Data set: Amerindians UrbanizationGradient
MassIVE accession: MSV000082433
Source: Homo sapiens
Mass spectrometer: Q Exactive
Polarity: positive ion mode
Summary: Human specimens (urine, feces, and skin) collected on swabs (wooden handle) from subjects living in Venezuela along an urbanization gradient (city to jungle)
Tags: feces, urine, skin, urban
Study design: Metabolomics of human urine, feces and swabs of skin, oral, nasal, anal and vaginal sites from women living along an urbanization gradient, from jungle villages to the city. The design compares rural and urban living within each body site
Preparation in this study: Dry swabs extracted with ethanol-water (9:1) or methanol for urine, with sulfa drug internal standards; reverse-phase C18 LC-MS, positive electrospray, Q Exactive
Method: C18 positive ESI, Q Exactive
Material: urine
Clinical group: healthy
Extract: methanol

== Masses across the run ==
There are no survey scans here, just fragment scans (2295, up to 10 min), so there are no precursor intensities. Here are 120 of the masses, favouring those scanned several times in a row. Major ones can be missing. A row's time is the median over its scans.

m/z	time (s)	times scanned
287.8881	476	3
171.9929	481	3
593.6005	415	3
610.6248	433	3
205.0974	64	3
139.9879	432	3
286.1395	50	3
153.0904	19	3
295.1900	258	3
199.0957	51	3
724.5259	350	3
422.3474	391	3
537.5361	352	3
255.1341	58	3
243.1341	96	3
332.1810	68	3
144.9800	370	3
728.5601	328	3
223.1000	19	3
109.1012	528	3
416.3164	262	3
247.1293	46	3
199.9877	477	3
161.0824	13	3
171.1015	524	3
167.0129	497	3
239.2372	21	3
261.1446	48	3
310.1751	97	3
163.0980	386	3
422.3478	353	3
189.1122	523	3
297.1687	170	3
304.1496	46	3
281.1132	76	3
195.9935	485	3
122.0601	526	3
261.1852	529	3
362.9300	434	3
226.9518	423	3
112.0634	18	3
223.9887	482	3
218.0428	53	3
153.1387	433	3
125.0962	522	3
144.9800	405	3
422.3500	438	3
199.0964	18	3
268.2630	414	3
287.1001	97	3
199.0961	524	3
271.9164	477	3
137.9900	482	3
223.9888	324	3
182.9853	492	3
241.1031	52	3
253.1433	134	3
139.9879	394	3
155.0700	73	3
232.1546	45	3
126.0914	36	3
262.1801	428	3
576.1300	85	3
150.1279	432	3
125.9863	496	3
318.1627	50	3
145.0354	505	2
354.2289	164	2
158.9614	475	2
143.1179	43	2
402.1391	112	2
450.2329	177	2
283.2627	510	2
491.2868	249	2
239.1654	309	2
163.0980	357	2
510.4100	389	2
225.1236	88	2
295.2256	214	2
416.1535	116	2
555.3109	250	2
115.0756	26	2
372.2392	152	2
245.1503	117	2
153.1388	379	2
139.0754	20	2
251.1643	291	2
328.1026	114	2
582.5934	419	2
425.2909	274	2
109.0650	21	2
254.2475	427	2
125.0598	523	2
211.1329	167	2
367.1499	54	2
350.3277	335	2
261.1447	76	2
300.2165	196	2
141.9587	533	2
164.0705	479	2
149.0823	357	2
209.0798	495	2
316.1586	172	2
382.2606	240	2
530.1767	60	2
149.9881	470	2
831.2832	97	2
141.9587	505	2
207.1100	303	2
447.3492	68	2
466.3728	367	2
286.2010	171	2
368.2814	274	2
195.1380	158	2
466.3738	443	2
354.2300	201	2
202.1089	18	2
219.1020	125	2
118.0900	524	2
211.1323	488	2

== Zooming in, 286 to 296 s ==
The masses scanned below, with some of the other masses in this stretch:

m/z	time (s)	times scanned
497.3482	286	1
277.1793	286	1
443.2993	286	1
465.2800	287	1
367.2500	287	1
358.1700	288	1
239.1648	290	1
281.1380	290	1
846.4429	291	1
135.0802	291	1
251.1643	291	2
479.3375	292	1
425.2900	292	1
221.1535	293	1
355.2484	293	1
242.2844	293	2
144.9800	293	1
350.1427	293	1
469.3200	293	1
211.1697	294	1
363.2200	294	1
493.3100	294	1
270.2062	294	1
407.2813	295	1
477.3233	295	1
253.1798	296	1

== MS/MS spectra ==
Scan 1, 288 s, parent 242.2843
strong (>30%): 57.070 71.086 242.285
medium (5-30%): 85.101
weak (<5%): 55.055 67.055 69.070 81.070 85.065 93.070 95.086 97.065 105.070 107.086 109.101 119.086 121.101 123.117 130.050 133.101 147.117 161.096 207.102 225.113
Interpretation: The ion is C16H36N+. (p = 1.00). Likely class: Organonitrogen compounds.
Peak formulas, by exact mass:
- 57.070 = C4H9+ (C12H27N lost)
- 69.070 = C5H9+
- 71.086 = C5H11+ (C11H25N lost)
- 85.101 = C6H13+ (C10H23N lost)
- 242.285 = C16H36N+ precursor

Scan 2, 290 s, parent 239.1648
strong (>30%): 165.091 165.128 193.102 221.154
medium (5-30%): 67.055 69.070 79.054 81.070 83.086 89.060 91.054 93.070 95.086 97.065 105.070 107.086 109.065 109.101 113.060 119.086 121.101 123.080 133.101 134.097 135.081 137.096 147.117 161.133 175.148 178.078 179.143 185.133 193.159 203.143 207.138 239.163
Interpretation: The ion is C14H23O3+. A better scan would help confirm this. (p = 0.95).
Peak formulas, by exact mass:
- 67.055 = C5H7+ (C9H16O3 lost)
- 69.070 = C5H9+ (C9H14O3 lost)
- 79.054 = C6H7+ (C8H16O3 lost)
- 81.070 = C6H9+ (C8H14O3 lost)
- 83.086 = C6H11+ (C8H12O3 lost)
- 91.054 = C7H7+ (C7H16O3 lost)
- 93.070 = C7H9+ (C7H14O3 lost)
- 95.086 = C7H11+ (C7H12O3 lost)
- 97.065 = C6H9O+ (C8H14O2 lost)
- 105.070 = C8H9+ (C6H14O3 lost)
- 107.086 = C8H11+ (C6H12O3 lost)
- 109.065 = C7H9O+ (C7H14O2 lost)
- 109.101 = C8H13+ (C6H10O3 lost)
- 113.060 = C6H9O2+ (C8H14O lost)
- 119.086 = C9H11+ (C5H12O3 lost)
- 121.101 = C9H13+ (C5H10O3 lost)
- 123.080 = C8H11O+ (C6H12O2 lost)
- 133.101 = C10H13+ (C4H10O3 lost)
- 135.081 = C9H11O+ (C5H12O2 lost)
- 137.096 = C9H13O+ (C5H10O2 lost)
- 147.117 = C11H15+ (C3H8O3 lost)
- 161.133 = C12H17+ (C2H6O3 lost)
- 165.091 = C10H13O2+ (C4H10O lost)
- 165.128 = C11H17O+ (C3H6O2 lost)
- 175.148 = C13H19+ (CH2O2 + H2O lost)
- 179.143 = C12H19O+ (C2H4O2 lost)
- 185.133 = C14H17+ (3 H2O lost)
- 193.159 = C13H21O+ (CH2O2 lost)
- 203.143 = C14H19O+ (2 H2O lost)
- 207.138 = C13H19O2+ (CH4O lost)
- 221.154 = C14H21O2+ (H2O lost)
- 239.163 = C14H23O3+ precursor

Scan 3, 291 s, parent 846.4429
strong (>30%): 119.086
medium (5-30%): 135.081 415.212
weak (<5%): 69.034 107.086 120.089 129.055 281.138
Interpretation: Small ions: 135.081 C9H11O+, 119.086 C9H11+.

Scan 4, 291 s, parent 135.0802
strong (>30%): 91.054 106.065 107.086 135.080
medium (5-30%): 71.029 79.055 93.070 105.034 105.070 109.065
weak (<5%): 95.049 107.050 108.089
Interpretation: The ion is C9H11O+. (p = 1.00). Likely class: Benzene and substituted derivatives. May be an in-source fragment.
Peak formulas, by exact mass:
- 79.055 = C6H7+ (C3H4O lost)
- 91.054 = C7H7+ (C2H4O lost)
- 93.070 = C7H9+ (C2H2O lost)
- 105.034 = C7H5O+ (C2H6 lost)
- 105.070 = C8H9+ (CH2O lost)
- 107.086 = C8H11+ (CO lost)
- 109.065 = C7H9O+ (C2H2 lost)
- 135.080 = C9H11O+ precursor

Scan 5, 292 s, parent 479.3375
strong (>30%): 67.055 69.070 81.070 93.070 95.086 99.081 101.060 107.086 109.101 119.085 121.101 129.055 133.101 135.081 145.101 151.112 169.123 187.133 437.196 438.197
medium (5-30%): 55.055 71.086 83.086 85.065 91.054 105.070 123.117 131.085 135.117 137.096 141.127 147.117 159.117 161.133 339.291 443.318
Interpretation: The ion is C28H47O6+. A better scan would help confirm this. (p = 0.96).
Peak formulas, by exact mass:
- 55.055 = C4H7+
- 67.055 = C5H7+
- 69.070 = C5H9+
- 71.086 = C5H11+
- 81.070 = C6H9+
- 83.086 = C6H11+
- 85.065 = C5H9O+
- 91.054 = C7H7+
- 93.070 = C7H9+
- 95.086 = C7H11+
- 99.081 = C6H11O+
- 101.060 = C5H9O2+
- 105.070 = C8H9+
- 107.086 = C8H11+
- 109.101 = C8H13+
- 119.085 = C9H11+
- 121.101 = C9H13+
- 123.117 = C9H15+
- 129.055 = C6H9O3+
- 131.085 = C10H11+
- 133.101 = C10H13+
- 135.081 = C9H11O+
- 135.117 = C10H15+
- 137.096 = C9H13O+
- 141.127 = C9H17O+
- 145.101 = C11H13+
- 147.117 = C11H15+
- 151.112 = C10H15O+
- 159.117 = C12H15+
- 161.133 = C12H17+
- 169.123 = C10H17O2+
- 187.133 = C10H19O3+
- 339.291 = C21H39O3+ (C7H8O3 lost)
- 443.318 = C28H43O4+ (2 H2O lost)
Chance of each structure for C28H46O6 [M+H]+:
- 4% CCC(O)C(C)C1OC1CC(C)(O)C=CC=C(C)C1OC(=O)CC(O)CCC(C)CC=CC1C
- 4% CCC(OC)C(C)C1OC1C(O)C(C)C=CC=C(C)C1OC(=O)CC(O)CCCCC=CC1C
- 3% C=CCOC(=O)CC1CCC(C)C(C(C)=CC=CC(C)CC2(C)OC2C(C)C(OC)C(C)O)O1
- 89% something else

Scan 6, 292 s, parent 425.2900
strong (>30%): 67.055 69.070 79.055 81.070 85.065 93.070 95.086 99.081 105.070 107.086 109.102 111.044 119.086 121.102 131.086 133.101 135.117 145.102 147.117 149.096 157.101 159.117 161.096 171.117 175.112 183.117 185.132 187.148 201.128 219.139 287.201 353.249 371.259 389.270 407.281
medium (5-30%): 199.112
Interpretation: Likely formula C24H40O6 ([M+H]+, ion C24H41O6+). (p = 0.84).
Peak formulas, by exact mass:
- 67.055 = C5H7+
- 69.070 = C5H9+
- 79.055 = C6H7+
- 81.070 = C6H9+
- 85.065 = C5H9O+
- 93.070 = C7H9+
- 95.086 = C7H11+
- 99.081 = C6H11O+
- 105.070 = C8H9+
- 107.086 = C8H11+
- 109.102 = C8H13+
- 111.044 = C6H7O2+
- 119.086 = C9H11+
- 121.102 = C9H13+
- 131.086 = C10H11+
- 133.101 = C10H13+
- 135.117 = C10H15+
- 145.102 = C11H13+
- 147.117 = C11H15+
- 149.096 = C10H13O+
- 157.101 = C12H13+
- 159.117 = C12H15+
- 161.096 = C11H13O+
- 171.117 = C13H15+
- 175.112 = C12H15O+
- 183.117 = C14H15+
- 185.132 = C14H17+
- 187.148 = C14H19+
- 199.112 = C14H15O+
- 201.128 = C14H17O+
- 219.139 = C14H19O2+
- 353.249 = C24H33O2+
- 371.259 = C24H35O3+ (3 H2O lost)
- 389.270 = C24H37O4+ (2 H2O lost)
- 407.281 = C24H39O5+ (H2O lost)
Chance of each structure for C24H40O6 [M+H]+:
- 40% muqubilone, CC(=O)CCCC(C)(C)C(=O)CCC(C)=CCCC1(C)CCC(C(C)C(=O)O)OO1
- 5% GEX1Q5, CC(=CC=CC(C)CC1(C)OC1C(C)C(O)C(C)O)C1OC(CC(=O)O)CCC1C
- 55% something else

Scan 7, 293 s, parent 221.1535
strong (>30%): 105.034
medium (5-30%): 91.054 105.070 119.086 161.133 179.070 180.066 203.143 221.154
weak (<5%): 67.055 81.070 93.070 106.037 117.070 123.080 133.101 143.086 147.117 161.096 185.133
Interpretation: Likely formula C14H20O2 ([M+H]+, ion C14H21O2+). (p = 0.77).
Peak formulas, by exact mass:
- 91.054 = C7H7+ (C7H14O2 lost)
- 93.070 = C7H9+ (C7H12O2 lost)
- 105.034 = C7H5O+ (C7H16O lost)
- 105.070 = C8H9+ (C6H12O2 lost)
- 117.070 = C9H9+ (C5H12O2 lost)
- 119.086 = C9H11+ (C5H10O2 lost)
- 133.101 = C10H13+ (C4H8O2 lost)
- 161.133 = C12H17+ (C2H4O2 lost)
- 185.133 = C14H17+ (2 H2O lost)
- 203.143 = C14H19O+ (H2O lost)
- 221.154 = C14H21O2+ precursor

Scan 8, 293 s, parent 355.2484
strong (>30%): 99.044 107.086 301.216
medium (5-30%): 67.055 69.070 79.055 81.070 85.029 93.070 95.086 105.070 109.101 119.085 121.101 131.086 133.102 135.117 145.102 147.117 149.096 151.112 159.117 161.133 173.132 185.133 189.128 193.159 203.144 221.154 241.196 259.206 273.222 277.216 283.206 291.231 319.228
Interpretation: The ion is C20H35O5+. (p = 0.99).
Peak formulas, by exact mass:
- 67.055 = C5H7+
- 69.070 = C5H9+
- 79.055 = C6H7+
- 81.070 = C6H9+
- 85.029 = C4H5O2+
- 93.070 = C7H9+
- 95.086 = C7H11+
- 99.044 = C5H7O2+
- 105.070 = C8H9+
- 107.086 = C8H11+
- 109.101 = C8H13+
- 119.085 = C9H11+
- 121.101 = C9H13+
- 131.086 = C10H11+
- 133.102 = C10H13+
- 135.117 = C10H15+
- 145.102 = C11H13+
- 147.117 = C11H15+
- 149.096 = C10H13O+
- 151.112 = C10H15O+
- 159.117 = C12H15+
- 161.133 = C12H17+ (C8H18O5 lost)
- 173.132 = C13H17+
- 185.133 = C14H17+
- 189.128 = C13H17O+
- 193.159 = C13H21O+ (C7H14O4 lost)
- 221.154 = C14H21O2+ (C6H14O3 lost)
- 241.196 = C18H25+
- 259.206 = C18H27O+
- 273.222 = C19H29O+
- 277.216 = C18H29O2+ (C2H6O3 lost)
- 283.206 = C20H27O+
- 291.231 = C19H31O2+ (CH2O2 + H2O lost)
- 301.216 = C20H29O2+ (3 H2O lost)
- 319.228 = C20H31O3+ (2 H2O lost)

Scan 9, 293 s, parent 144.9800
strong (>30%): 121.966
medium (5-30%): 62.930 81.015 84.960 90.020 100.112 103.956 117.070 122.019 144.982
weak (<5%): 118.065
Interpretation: Reads as inorganic or metal-containing ion. A better scan would help confirm this. (p = 0.78)

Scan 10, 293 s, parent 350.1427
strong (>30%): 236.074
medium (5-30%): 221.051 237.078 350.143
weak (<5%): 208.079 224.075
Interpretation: Formula candidates: C18H24NO4S+ 0.85. If right, neutral C18H23NO4S, [M+H]+.

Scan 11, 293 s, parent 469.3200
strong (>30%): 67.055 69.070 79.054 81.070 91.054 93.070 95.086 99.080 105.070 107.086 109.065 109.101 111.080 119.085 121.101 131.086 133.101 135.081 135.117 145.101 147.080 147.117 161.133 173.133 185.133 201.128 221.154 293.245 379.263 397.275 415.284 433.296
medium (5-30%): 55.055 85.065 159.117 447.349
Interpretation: Small ions: 173.133 C13H17+, 161.133 C12H17+, 159.117 C12H15+, 147.117 C11H15+, 145.101 C11H13+, 135.117 C10H15+, 135.081 C9H11O+, 133.101 C10H13+, 131.086 C10H11+, 121.101 C9H13+, 119.085 C9H11+, 109.101 C8H13+, 109.065 C7H9O+, 107.086 C8H11+, 105.070 C8H9+, 99.080 C6H11O+, 95.086 C7H11+, 93.070 C7H9+, 91.054 C7H7+, 85.065 C5H9O+, 81.070 C6H9+, 79.054 C6H7+, 69.070 C5H9+, 67.055 C5H7+, 55.055 C4H7+.

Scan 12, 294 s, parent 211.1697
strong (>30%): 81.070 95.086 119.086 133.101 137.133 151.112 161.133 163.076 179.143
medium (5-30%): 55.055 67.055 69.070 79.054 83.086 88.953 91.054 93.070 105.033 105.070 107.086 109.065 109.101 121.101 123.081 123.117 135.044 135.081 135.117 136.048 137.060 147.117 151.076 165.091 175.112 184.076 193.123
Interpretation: Tentatively the lipid FA 12:2 methyl ester (C13H22O2, [M+H]+). (p = 0.51).
Peak formulas, by exact mass:
- 55.055 = C4H7+ (C9H16O2 lost)
- 67.055 = C5H7+ (C8H16O2 lost)
- 69.070 = C5H9+ (C8H14O2 lost)
- 79.054 = C6H7+ (C7H16O2 lost)
- 81.070 = C6H9+ (C7H14O2 lost)
- 83.086 = C6H11+ (C7H12O2 lost)
- 91.054 = C7H7+
- 93.070 = C7H9+ (C6H14O2 lost)
- 95.086 = C7H11+ (C6H12O2 lost)
- 105.070 = C8H9+
- 107.086 = C8H11+ (C5H12O2 lost)
- 109.065 = C7H9O+ (C6H14O lost)
- 109.101 = C8H13+ (C5H10O2 lost)
- 121.101 = C9H13+ (C4H10O2 lost)
- 123.081 = C8H11O+ (C5H12O lost)
- 123.117 = C9H15+ (C4H8O2 lost)
- 133.101 = C10H13+
- 135.117 = C10H15+ (C3H8O2 lost)
- 137.133 = C10H17+ (C3H6O2 lost)
- 147.117 = C11H15+
- 151.112 = C10H15O+ (C3H8O lost)
- 161.133 = C12H17+
- 179.143 = C12H19O+ (CH4O lost)

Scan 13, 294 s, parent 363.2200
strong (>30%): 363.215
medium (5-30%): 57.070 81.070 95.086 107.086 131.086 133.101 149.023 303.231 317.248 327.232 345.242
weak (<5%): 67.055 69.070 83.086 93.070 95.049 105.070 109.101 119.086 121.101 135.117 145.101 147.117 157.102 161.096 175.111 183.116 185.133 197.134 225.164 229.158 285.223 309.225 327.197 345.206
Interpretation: Small ions: 147.117 C11H15+, 145.101 C11H13+, 135.117 C10H15+, 133.101 C10H13+, 131.086 C10H11+, 121.101 C9H13+, 119.086 C9H11+, 109.101 C8H13+, 107.086 C8H11+, 105.070 C8H9+, 95.086 C7H11+, 95.049 C6H7O+, 93.070 C7H9+, 83.086 C6H11+, 81.070 C6H9+, 69.070 C5H9+, 67.055 C5H7+, 57.070 C4H9+.

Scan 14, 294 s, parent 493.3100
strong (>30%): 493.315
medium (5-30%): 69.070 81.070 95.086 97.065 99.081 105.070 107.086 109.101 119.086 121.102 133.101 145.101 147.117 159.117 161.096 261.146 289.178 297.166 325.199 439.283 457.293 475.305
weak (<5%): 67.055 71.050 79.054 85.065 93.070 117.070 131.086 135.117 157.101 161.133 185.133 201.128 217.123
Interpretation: Small ions: 161.133 C12H17+, 159.117 C12H15+, 157.101 C12H13+, 147.117 C11H15+, 145.101 C11H13+, 135.117 C10H15+, 133.101 C10H13+, 131.086 C10H11+, 121.102 C9H13+, 119.086 C9H11+, 117.070 C9H9+, 109.101 C8H13+, 107.086 C8H11+, 105.070 C8H9+, 99.081 C6H11O+, 97.065 C6H9O+, 95.086 C7H11+, 93.070 C7H9+, 85.065 C5H9O+, 81.070 C6H9+, 79.054 C6H7+, 71.050 C4H7O+, 69.070 C5H9+, 67.055 C5H7+.

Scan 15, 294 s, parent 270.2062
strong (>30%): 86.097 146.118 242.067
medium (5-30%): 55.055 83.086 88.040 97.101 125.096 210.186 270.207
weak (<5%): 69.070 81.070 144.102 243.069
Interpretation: The ion is C15H28NO3+. (p = 1.00). Likely class: Carboxylic acids and derivatives.
Peak formulas, by exact mass:
- 55.055 = C4H7+
- 69.070 = C5H9+
- 81.070 = C6H9+ (C9H19NO3 lost)
- 83.086 = C6H11+ (C9H17NO3 lost)
- 86.097 = C5H12N+ (C10H16O3 lost)
- 88.040 = C3H6NO2+ (C12H22O lost)
- 97.101 = C7H13+ (C8H15NO3 lost)
- 125.096 = C8H13O+ (C7H15NO2 lost)
- 146.118 = C7H16NO2+ (C8H12O lost)
- 210.186 = C13H24NO+ (C2H4O2 lost)
- 270.207 = C15H28NO3+ precursor
Chance of each structure for C15H27NO3 [M+H]+:
- 10% methyl (2R)-4-methyl-2-[[(E)-oct-2-enoyl]amino]pentanoate, CCCCCC=CC(=O)NC(CC(C)C)C(=O)OC
- 90% something else

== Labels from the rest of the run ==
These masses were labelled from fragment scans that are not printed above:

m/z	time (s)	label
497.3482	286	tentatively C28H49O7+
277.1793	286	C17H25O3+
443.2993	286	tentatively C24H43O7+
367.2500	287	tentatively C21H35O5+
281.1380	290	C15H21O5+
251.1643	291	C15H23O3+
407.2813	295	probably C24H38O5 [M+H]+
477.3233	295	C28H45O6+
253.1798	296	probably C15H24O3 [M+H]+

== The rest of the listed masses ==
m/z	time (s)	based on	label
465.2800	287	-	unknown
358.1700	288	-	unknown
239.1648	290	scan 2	probably C14H23O3+
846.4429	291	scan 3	unknown
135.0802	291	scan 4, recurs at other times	C9H11O+ (perhaps background, or a peak's tail)
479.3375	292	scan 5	probably C28H47O6+
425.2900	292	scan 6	probably C24H40O6 [M+H]+
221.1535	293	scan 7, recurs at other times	probably C14H20O2 [M+H]+ (perhaps background, or a peak's tail)
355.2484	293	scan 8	C20H35O5+
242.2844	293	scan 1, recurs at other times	C16H36N+ (perhaps background, or a peak's tail)
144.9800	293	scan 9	probably an inorganic or metal-containing ion
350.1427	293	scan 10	unknown
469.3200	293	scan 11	unknown
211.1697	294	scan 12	tentatively FA 12:2 methyl ester, C13H22O2 [M+H]+
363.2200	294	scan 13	unknown
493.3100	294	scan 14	unknown
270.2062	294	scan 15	C15H28NO3+